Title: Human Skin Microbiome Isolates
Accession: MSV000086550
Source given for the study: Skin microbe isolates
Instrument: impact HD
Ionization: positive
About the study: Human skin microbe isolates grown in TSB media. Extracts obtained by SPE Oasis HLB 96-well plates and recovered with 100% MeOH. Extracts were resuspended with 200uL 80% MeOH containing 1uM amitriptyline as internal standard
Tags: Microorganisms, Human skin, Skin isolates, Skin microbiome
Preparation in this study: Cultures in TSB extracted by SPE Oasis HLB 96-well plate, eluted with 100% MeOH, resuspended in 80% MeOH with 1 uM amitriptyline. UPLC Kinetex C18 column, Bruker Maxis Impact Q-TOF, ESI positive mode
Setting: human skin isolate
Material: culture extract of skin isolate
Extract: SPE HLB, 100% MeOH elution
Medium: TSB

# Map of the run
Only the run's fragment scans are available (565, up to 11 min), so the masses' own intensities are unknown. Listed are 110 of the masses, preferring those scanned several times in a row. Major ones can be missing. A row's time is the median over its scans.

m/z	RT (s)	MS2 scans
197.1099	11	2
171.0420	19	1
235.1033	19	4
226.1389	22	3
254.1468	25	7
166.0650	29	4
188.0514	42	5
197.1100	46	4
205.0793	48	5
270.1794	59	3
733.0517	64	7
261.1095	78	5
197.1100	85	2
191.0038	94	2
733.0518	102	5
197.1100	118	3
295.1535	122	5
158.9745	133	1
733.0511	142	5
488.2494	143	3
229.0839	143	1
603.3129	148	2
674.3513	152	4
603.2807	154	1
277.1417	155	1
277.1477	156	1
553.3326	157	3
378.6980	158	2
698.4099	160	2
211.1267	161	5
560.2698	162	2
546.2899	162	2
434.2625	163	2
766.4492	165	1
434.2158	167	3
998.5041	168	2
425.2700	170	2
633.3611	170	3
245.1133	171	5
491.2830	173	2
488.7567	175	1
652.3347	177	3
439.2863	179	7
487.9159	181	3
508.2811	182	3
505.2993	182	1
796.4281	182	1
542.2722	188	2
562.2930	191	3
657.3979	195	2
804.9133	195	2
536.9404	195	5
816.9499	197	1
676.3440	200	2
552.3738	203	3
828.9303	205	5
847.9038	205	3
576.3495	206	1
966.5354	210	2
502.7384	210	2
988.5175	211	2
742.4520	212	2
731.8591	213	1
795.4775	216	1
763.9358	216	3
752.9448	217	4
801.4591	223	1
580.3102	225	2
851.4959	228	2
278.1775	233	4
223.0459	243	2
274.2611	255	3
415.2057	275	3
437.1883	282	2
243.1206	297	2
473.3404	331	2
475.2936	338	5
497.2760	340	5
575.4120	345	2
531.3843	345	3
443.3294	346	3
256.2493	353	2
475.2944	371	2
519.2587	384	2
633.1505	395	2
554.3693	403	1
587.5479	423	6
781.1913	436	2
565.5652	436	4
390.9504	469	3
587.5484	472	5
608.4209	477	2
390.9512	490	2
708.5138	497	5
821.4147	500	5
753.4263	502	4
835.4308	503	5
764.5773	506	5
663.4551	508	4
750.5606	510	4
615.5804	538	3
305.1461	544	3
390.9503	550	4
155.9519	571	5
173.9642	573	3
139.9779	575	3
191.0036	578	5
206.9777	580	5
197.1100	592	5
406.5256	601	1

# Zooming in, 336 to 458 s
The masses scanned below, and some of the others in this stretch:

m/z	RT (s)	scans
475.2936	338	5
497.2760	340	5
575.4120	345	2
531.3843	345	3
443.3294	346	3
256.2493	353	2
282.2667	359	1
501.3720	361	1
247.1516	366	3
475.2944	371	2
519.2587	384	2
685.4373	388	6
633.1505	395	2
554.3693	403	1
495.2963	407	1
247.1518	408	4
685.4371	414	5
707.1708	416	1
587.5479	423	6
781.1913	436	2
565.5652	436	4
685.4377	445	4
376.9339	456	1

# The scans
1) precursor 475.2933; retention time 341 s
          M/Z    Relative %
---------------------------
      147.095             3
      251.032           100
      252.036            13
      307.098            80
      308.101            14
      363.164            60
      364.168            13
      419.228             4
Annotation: Ion formula probably C26H35N8O+. This ion alone may not settle the call. Some main peaks are unassigned, so the spectrum may be mixed.

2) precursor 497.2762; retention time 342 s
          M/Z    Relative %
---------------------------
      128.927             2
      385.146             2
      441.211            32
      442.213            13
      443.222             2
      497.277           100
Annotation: Ion formula probably C26H34N8NaO+. This scan alone may not settle the call.
Fragment ions: m/z 497.277 C26H34N8NaO+ precursor; m/z 441.211 C22H26N8NaO+ (loss of C4H8)

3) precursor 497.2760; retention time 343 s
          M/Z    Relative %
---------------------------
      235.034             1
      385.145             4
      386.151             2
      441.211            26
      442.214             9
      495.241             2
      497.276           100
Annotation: Ion formula probably C26H34N8NaO+. This scan alone may not settle the call.
Fragment ions: m/z 497.276 C26H34N8NaO+ precursor; m/z 441.211 C22H26N8NaO+ (loss of C4H8)

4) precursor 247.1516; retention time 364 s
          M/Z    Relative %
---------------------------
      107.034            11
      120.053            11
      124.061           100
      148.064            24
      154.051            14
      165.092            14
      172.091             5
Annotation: Unknown.

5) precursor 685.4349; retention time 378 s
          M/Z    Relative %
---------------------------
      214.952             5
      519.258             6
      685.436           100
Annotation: Ion formula C42H63NaO4P+; adduct and structure open. This ion alone may not settle the call.

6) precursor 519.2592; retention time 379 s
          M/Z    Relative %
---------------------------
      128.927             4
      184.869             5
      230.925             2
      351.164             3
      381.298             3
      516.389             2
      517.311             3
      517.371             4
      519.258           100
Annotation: Ion formula probably C27H34F3N4O3+.

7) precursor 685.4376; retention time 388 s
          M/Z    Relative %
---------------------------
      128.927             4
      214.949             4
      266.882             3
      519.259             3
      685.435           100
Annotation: Ion formula probably C42H63NaO4P+. This scan alone may not settle the call.

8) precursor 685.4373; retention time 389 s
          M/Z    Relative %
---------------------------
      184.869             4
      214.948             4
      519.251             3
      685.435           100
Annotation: Ion formula probably C42H63NaO4P+. This scan alone may not settle the call.

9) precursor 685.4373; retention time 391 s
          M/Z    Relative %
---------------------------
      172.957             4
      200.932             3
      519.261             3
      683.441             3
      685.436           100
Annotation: Ion formula probably C42H63NaO4P+. This scan alone may not settle the call.

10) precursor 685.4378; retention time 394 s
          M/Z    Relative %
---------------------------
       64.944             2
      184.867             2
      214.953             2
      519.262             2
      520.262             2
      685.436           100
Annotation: Ion formula probably C42H63NaO4P+. This scan alone may not settle the call.

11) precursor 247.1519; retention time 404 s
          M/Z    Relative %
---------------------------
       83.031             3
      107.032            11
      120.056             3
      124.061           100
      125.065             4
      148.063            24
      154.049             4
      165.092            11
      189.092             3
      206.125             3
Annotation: Unassigned.

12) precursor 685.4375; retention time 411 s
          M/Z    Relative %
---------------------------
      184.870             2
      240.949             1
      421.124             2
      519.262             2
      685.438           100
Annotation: Ion formula probably C42H63NaO4P+. This ion alone may not settle the call.

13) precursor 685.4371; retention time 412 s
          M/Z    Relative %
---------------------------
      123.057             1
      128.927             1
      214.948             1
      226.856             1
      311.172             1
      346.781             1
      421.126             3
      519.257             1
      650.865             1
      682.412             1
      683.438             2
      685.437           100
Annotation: Ion formula C42H63NaO4P+; adduct and structure open. This ion alone may not settle the call.

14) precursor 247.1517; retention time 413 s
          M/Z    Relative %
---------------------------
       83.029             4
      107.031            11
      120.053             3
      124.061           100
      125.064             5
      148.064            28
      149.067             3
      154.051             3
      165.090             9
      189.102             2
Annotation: Unassigned.

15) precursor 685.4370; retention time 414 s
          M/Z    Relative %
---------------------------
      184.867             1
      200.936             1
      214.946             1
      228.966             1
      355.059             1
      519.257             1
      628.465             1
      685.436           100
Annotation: Ion formula C42H63NaO4P+; adduct and structure open. This ion alone may not settle the call.

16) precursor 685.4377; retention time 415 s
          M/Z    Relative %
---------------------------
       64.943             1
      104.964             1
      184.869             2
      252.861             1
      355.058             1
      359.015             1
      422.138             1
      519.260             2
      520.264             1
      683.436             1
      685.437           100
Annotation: Ion formula probably C42H63NaO4P+. This ion alone may not settle the call.

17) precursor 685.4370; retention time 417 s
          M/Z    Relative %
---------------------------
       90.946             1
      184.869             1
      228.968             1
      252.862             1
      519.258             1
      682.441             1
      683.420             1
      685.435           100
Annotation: Ion formula C42H63NaO4P+; adduct and structure open. This ion alone may not settle the call.

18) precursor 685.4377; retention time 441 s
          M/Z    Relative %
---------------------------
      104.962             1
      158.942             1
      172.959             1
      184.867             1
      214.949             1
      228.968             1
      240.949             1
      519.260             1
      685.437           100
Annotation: Ion formula probably C37H67O7P2+. This scan alone may not settle the call.

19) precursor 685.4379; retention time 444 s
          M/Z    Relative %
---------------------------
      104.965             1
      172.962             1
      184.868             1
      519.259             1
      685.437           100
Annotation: Ion formula C42H63NaO4P+; adduct and structure open. This ion alone may not settle the call.

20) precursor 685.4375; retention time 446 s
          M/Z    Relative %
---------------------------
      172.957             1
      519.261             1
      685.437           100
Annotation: Ion formula C42H63NaO4P+; adduct and structure open. This ion alone may not settle the call.

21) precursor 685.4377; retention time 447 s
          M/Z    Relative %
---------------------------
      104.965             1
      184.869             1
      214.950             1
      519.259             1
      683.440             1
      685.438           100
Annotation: Ion formula C42H63NaO4P+; adduct and structure open. This ion alone may not settle the call.

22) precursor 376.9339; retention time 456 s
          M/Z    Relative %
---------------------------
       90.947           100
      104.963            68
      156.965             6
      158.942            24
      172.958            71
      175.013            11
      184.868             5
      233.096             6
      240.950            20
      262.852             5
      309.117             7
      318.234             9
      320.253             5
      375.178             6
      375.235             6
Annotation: Likely inorganic or metal-containing ion.

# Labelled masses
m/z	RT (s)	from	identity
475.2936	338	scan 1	tentatively C26H35N8O+ (the spectrum may be mixed)
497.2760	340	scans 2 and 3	tentatively C26H34N8NaO+
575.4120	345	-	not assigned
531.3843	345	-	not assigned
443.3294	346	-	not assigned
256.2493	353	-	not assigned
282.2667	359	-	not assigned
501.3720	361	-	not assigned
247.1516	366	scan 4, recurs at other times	not assigned (perhaps background, or a peak's tail)
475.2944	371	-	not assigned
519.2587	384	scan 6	tentatively C27H34F3N4O3+
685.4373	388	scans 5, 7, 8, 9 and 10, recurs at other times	probably C42H63NaO4P+ (perhaps background, or a peak's tail)
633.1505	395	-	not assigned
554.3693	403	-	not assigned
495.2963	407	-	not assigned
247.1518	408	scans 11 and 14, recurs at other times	not assigned (perhaps background, or a peak's tail)
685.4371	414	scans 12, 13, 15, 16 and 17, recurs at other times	tentatively C42H63NaO4P+ (perhaps background, or a peak's tail)
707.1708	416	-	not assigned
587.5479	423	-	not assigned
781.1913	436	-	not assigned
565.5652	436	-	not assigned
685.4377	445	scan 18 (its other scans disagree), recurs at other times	tentatively C37H67O7P2+ (perhaps background, or a peak's tail)
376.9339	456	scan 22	probably an inorganic or metal-containing ion